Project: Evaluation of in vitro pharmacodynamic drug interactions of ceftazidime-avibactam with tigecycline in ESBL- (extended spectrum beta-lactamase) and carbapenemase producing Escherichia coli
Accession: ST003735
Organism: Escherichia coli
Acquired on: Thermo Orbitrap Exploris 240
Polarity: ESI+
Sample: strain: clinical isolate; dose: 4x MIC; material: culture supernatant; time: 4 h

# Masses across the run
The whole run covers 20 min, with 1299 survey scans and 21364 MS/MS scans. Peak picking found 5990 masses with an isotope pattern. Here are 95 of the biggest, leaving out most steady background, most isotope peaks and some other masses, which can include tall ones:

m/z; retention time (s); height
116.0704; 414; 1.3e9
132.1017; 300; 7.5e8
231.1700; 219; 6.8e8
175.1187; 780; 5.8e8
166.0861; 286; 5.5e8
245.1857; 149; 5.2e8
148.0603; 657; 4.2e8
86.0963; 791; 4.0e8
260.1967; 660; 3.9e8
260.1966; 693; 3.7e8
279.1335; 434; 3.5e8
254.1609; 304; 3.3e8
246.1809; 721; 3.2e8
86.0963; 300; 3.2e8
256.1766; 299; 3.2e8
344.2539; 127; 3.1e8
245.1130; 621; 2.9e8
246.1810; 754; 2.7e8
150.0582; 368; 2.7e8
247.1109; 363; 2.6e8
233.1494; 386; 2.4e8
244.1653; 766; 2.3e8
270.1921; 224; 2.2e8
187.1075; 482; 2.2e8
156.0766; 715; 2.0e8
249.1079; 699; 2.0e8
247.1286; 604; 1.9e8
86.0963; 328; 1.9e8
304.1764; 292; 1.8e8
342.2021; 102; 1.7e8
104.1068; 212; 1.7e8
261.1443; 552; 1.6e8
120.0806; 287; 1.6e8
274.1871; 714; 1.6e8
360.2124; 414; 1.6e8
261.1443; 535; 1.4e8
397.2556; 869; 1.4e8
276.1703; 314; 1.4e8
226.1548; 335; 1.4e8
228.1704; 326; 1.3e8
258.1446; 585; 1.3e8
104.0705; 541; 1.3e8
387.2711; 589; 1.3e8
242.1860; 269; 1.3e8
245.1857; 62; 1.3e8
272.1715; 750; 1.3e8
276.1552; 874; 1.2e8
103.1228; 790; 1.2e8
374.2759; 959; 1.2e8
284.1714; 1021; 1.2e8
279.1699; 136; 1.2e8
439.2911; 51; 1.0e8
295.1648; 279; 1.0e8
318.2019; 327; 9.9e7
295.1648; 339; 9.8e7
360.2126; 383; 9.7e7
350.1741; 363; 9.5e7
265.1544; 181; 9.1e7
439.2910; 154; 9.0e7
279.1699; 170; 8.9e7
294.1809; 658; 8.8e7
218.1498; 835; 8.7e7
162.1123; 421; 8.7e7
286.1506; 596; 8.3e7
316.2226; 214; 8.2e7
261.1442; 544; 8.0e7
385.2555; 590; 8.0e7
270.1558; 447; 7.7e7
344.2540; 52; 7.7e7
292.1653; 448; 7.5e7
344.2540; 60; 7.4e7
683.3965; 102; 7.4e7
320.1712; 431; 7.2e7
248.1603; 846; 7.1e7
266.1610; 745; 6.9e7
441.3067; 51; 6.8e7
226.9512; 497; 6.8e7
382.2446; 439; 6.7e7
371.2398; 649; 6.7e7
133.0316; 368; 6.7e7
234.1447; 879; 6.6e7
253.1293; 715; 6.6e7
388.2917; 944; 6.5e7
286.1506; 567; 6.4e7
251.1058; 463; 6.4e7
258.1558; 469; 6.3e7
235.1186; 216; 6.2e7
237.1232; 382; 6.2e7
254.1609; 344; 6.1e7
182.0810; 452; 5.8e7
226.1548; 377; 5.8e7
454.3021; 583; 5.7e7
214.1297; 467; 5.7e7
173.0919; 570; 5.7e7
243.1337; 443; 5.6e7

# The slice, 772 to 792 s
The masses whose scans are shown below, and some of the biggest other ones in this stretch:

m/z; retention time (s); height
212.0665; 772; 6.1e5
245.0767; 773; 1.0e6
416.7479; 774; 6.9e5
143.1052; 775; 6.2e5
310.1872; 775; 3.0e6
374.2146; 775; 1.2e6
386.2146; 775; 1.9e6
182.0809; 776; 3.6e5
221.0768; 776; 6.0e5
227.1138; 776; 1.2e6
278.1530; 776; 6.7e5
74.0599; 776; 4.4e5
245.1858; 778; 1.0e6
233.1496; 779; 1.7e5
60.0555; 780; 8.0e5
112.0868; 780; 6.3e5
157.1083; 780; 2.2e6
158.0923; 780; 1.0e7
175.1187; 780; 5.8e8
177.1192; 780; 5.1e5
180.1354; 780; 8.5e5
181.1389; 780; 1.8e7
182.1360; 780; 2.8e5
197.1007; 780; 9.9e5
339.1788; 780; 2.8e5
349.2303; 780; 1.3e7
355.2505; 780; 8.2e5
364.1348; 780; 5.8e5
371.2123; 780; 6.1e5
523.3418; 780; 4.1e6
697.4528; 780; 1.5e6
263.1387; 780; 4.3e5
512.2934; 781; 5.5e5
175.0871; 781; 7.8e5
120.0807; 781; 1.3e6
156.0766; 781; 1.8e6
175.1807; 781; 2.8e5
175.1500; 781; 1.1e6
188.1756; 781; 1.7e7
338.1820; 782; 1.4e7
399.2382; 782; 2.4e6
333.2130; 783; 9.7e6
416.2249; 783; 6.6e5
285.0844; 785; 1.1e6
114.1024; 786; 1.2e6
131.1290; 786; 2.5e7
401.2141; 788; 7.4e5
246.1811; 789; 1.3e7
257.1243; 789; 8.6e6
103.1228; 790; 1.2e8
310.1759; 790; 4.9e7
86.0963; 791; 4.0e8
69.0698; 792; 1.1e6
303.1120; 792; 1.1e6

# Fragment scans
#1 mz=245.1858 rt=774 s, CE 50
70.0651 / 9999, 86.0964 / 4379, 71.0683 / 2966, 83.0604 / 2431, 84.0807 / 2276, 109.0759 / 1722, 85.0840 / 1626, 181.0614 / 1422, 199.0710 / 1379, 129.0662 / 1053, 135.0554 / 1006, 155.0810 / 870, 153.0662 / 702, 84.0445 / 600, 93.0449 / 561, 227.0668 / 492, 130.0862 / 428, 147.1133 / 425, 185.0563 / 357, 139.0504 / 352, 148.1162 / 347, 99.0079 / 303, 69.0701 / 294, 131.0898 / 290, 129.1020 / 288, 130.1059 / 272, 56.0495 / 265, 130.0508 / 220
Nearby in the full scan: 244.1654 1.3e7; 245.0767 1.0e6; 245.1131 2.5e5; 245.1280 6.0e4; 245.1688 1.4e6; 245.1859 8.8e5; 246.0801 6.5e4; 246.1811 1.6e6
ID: Likely formula C12H24N2O3 ([M+H]+, ion C12H25N2O3+). Likely class: Carboxylic acids and derivatives.
Peaks:
  147.1133: C6H15N2O2+
  130.0862: C6H12NO2+
  129.0662: C5H9N2O2+
  109.0759: C6H9N2+
  93.0449: C5H5N2+
  86.0964: C5H12N+
  84.0807: C5H10N+
  84.0445: C4H6NO+
  83.0604: C4H7N2+
  70.0651: C4H8N+

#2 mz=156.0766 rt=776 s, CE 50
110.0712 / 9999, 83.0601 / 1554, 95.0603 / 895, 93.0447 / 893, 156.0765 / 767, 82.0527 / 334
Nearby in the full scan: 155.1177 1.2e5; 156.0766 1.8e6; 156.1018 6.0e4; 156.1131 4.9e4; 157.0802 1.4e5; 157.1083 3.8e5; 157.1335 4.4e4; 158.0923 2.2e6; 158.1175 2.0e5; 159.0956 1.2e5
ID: histidine, C6H9N3O2, [M+H]+, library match (level 2). SMILES NC(Cc1cnc[nH]1)C(=O)O. Compound class: Organic acids and derivatives > Carboxylic acids and derivatives.
Peaks:
  156.0765: C6H10N3O2+ (precursor)
  110.0712: C5H8N3+ histidine immonium
  95.0603: C5H7N2+
  93.0447: C5H5N2+
  83.0601: C4H7N2+ from *Cc1cnc[nH]1

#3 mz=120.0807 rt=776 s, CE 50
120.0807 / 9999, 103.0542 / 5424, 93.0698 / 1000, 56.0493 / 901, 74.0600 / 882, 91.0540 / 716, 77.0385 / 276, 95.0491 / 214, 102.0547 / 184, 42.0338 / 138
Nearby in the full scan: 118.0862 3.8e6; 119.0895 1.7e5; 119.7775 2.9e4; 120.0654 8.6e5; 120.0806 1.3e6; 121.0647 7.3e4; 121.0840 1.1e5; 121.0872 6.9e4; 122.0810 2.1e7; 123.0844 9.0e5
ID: Composition C8H10N+; not identified further. Possibly formed in the source.
Peaks:
  120.0807: C8H10N+ (precursor)
  103.0542: C8H7+
  93.0698: C7H9+
  91.0540: C7H7+
  77.0385: C6H5+
  56.0493: C3H6N+

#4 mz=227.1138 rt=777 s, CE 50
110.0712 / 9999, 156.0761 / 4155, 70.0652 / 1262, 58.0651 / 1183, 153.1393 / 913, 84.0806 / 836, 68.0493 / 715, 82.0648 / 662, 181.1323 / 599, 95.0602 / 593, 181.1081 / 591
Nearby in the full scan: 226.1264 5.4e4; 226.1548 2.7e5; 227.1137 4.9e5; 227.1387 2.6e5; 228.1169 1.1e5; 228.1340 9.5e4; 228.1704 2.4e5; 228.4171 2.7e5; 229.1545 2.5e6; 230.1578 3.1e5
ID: Likely formula C9H14N4O3 ([M+H]+, ion C9H15N4O3+). Likely class: Carboxylic acids and derivatives.
Peaks:
  181.1081: C8H13N4O+
  156.0761: C6H10N3O2+
  110.0712: C5H8N3+
  95.0602: C5H7N2+
  84.0806: C5H10N+
  82.0648: C5H8N+
  70.0652: C4H8N+
  68.0493: C4H6N+
  58.0651: C3H8N+
Ranked candidates for C9H14N4O3 [M+H]+:
  Alanylhistidine, CC(N)C(=O)NC(Cc1cnc[nH]1)C(=O)O (0.45)
  Carnosine, NCCC(=O)NC(Cc1cnc[nH]1)C(=O)O (0.04)
  other (0.51)

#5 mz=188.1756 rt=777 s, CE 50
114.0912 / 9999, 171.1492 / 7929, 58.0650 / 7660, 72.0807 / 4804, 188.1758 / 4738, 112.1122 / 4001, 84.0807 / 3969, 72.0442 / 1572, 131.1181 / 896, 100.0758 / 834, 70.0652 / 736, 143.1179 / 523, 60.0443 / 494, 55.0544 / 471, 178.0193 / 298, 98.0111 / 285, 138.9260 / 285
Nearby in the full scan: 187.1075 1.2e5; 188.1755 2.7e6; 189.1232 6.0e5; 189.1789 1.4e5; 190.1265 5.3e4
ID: [M+H]+ of N8-Acetylspermidine (C9H21N3O); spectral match. CC(O)=NCCCCNCCCN Isomers are not excluded. Class: Organic acids and derivatives > Carboximidic acids and derivatives.
Peaks:
  188.1758: C9H22N3O+ (precursor)
  171.1492: C9H19N2O+
  143.1179: C7H15N2O+
  131.1181: C6H15N2O+ from *NCCCCN=C(C)O
  114.0912: C6H12NO+ from *CCCCN=C(C)O
  112.1122: C7H14N+
  100.0758: C5H10NO+ from *CCCN=C(C)O
  84.0807: C5H10N+
  72.0807: C4H10N+
  72.0442: C3H6NO+
  70.0652: C4H8N+
  60.0443: C2H6NO+
  58.0650: C3H8N+
  55.0544: C4H7+

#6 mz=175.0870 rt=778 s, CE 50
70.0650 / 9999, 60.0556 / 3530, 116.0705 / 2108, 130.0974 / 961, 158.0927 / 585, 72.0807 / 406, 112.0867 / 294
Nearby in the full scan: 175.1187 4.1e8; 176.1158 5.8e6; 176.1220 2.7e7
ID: Not annotated. The spectrum may be mixed.

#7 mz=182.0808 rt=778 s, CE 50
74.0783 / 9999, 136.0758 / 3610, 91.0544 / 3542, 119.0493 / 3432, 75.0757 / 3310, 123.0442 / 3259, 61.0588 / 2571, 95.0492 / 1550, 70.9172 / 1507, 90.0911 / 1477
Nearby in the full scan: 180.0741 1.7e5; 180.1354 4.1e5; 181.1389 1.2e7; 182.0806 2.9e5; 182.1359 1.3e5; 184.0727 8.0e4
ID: [M+H]+ of C9H11NO3, probably Tyrosine, NC(Cc1ccc(O)cc1)C(=O)O. Some main peaks are unassigned, so the spectrum may be mixed.

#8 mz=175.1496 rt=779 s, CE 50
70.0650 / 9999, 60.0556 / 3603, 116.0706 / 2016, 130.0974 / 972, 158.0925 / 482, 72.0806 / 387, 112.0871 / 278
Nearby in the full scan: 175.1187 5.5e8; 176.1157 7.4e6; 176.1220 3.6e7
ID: No annotation. The spectrum may be mixed.

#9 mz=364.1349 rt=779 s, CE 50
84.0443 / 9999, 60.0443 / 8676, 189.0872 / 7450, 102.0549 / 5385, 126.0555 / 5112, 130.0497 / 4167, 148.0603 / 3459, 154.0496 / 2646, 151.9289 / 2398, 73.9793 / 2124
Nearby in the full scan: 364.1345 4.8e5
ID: [M+H]+ of C13H21N3O9; a weak lead is Ser-Glu-Glu, NC(CO)C(=O)NC(CCC(=O)O)C(=O)NC(CCC(=O)O)C(=O)O or something close to it.
Peaks:
  189.0872: C7H13N2O4+
  154.0496: C7H8NO3+
  148.0603: C5H10NO4+
  130.0497: C5H8NO3+
  126.0555: C6H8NO2+
  102.0549: C4H8NO2+
  84.0443: C4H6NO+
  60.0443: C2H6NO+

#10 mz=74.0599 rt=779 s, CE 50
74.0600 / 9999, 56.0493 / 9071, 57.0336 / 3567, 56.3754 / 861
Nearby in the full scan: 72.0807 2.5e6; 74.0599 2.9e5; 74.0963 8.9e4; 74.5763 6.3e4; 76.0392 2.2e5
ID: Likely formula C3H7NO ([M+H]+, ion C3H8NO+).
Peaks:
  74.0600: C3H8NO+ (precursor)
  57.0336: C3H5O+
  56.0493: C3H6N+
Ranked candidates for C3H7NO [M+H]+:
  Aminoacetone, CC(=O)CN (0.39)
  Propanamide, CCC(N)=O (0.09)
  2-aminoprop-2-en-1-ol, C=C(N)CO (0.03)
  other (0.49)

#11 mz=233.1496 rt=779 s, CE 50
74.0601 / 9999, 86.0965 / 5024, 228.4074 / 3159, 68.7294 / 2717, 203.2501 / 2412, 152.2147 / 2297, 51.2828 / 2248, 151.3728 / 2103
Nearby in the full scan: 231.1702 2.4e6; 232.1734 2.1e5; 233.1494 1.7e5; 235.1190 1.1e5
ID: Likely formula C10H20N2O4 ([M+H]+, ion C10H21N2O4+). Likely class: Carboxylic acids and derivatives.
Peaks:
  86.0965: C5H12N+
  74.0601: C3H8NO+
Ranked candidates for C10H20N2O4 [M+H]+:
  2-[(3-amino-2-hydroxybutanoyl)amino]-4-methylpentanoic acid, CC(C)CC(NC(=O)C(O)C(C)N)C(=O)O (0.07)
  Threonylleucine, CC(C)CC(NC(=O)C(N)C(C)O)C(=O)O (0.04)
  other (0.89)

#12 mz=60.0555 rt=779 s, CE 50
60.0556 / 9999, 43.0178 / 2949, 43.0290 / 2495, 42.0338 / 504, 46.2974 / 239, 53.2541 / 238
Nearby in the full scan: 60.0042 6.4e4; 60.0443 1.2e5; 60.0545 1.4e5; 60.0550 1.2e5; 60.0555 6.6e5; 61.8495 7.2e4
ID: Composition CH6N3+; not identified further. Possibly formed in the source.

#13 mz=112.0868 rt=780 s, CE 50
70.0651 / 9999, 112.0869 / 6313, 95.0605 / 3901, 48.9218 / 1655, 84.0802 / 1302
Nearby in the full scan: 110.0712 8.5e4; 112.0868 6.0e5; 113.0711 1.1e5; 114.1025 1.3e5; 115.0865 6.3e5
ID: Likely formula C5H9N3 ([M+H]+, ion C5H10N3+).
Peaks:
  112.0869: C5H10N3+ (precursor)
  95.0605: C5H7N2+
  70.0651: C4H8N+

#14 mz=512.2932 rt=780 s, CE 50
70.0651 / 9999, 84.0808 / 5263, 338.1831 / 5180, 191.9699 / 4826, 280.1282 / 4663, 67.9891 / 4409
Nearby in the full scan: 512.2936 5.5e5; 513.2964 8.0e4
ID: Best ion formula, uncertain: C21H38N9O6+. A better scan would help confirm this.
Peaks:
  280.1282: C13H18N3O4+
  84.0808: C5H10N+
  70.0651: C4H8N+
  67.9891: C3O2+•

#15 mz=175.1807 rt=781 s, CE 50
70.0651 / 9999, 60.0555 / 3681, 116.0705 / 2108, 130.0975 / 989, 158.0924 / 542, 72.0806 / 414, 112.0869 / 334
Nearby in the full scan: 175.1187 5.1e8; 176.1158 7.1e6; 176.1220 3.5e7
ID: Not annotated. The spectrum may be mixed.

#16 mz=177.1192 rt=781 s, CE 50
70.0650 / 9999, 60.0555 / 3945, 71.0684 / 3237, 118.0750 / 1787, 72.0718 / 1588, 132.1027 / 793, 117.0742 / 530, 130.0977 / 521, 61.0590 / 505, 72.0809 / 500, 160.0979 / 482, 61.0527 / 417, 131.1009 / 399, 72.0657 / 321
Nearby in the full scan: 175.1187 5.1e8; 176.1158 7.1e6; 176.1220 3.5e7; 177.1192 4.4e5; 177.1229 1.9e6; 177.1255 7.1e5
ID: Not annotated. The spectrum may be mixed.

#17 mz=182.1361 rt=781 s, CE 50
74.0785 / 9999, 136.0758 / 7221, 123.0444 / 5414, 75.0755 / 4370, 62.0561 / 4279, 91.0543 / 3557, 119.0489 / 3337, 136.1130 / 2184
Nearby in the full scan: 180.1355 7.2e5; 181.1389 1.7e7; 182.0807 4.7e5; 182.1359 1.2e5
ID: No annotation. The spectrum may be mixed.

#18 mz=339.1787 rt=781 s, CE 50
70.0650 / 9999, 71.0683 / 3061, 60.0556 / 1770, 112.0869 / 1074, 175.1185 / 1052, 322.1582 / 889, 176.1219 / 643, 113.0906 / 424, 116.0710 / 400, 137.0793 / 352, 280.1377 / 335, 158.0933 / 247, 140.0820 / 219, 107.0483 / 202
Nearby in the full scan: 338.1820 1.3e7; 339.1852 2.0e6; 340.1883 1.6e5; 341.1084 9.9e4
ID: Small ions: 112.0869 C5H10N3+, 70.0650 C4H8N+. The spectrum may be mixed.

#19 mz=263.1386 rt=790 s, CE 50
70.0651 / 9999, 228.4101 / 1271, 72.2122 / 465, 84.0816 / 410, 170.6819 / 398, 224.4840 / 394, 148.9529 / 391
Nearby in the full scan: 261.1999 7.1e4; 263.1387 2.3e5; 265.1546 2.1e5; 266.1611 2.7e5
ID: Likely formula C14H18N2O3 ([M+H]+, ion C14H19N2O3+).
Peaks:
  84.0816: C5H10N+
  70.0651: C4H8N+

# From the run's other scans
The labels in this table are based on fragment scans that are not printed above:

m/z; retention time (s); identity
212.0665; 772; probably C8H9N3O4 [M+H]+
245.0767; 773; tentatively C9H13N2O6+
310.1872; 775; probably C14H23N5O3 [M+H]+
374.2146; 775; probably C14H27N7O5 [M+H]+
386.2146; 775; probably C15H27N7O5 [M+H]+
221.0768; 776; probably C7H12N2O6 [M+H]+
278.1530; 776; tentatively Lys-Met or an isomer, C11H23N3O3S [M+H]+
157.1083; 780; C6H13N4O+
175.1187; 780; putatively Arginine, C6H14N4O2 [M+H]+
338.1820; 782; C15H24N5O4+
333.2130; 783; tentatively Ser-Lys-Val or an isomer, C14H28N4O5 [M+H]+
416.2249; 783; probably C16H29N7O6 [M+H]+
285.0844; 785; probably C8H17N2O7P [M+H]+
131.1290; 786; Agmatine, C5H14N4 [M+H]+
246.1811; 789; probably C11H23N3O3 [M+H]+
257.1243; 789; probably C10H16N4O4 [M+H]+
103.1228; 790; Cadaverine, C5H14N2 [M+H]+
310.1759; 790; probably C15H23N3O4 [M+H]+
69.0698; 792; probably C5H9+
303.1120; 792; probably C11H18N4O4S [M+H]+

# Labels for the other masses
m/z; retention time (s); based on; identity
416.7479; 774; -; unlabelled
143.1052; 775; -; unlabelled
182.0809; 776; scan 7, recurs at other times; likely Tyrosine, C9H11NO3 [M+H]+ (the spectrum may be mixed) (perhaps background, or a peak's tail)
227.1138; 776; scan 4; probably C9H14N4O3 [M+H]+
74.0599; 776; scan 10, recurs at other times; probably C3H7NO [M+H]+ (perhaps background, or a peak's tail)
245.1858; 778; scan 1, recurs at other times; probably C12H24N2O3 [M+H]+ (perhaps background, or a peak's tail)
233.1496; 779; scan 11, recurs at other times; probably C10H20N2O4 [M+H]+ (perhaps background, or a peak's tail)
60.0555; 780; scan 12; probably CH6N3+
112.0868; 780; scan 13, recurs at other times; probably C5H9N3 [M+H]+ (perhaps background, or a peak's tail)
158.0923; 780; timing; probably [M+H-NH3]+ of the molecule that gives 175.1187 (putatively Arginine)
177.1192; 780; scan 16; unlabelled
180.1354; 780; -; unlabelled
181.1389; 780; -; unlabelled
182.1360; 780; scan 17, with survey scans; probably an isotope peak of 181.1389
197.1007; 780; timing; probably [M+Na]+ of the molecule that gives 175.1187 (putatively Arginine)
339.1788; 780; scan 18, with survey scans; probably an isotope peak of 338.1820
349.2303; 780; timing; probably [2M+H]+ of the molecule that gives 175.1187 (putatively Arginine)
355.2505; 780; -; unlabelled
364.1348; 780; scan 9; tentatively Ser-Glu-Glu or an isomer, C13H21N3O9 [M+H]+
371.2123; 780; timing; probably [2M+Na]+ of the molecule that gives 175.1187 (putatively Arginine)
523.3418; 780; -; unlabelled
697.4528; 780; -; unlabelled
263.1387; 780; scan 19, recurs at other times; probably C14H18N2O3 [M+H]+ (perhaps background, or a peak's tail)
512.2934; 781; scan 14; tentatively C21H38N9O6+
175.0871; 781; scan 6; unlabelled
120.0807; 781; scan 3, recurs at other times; C8H10N+ (perhaps background, or a peak's tail)
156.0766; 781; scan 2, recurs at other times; putatively histidine, C6H9N3O2 [M+H]+ (perhaps background, or a peak's tail)
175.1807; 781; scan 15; unlabelled
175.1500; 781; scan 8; unlabelled
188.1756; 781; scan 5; putatively N8-Acetylspermidine, C9H21N3O [M+H]+
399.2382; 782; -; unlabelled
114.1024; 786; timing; probably [M+H-NH3]+ of the molecule that gives 131.1290 (Agmatine)
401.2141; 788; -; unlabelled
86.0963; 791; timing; probably [M+H-NH3]+ of the molecule that gives 103.1228 (Cadaverine)

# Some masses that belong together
- At 780 s, 5 masses probably come from one molecule, putatively Arginine (C6H14N4O2): 175.1187 [M+H]+, 197.1007 [M+Na]+, 349.2303 [2M+H]+, 371.2123 [2M+Na]+ and 158.0923 [M+H-NH3]+.
- At 786 s, 2 masses probably come from one molecule, Agmatine (C5H14N4): 131.1290 [M+H]+ and 114.1024 [M+H-NH3]+.
- At 790 s, 2 masses probably come from one molecule, Cadaverine (C5H14N2): 103.1228 [M+H]+ and 86.0963 [M+H-NH3]+.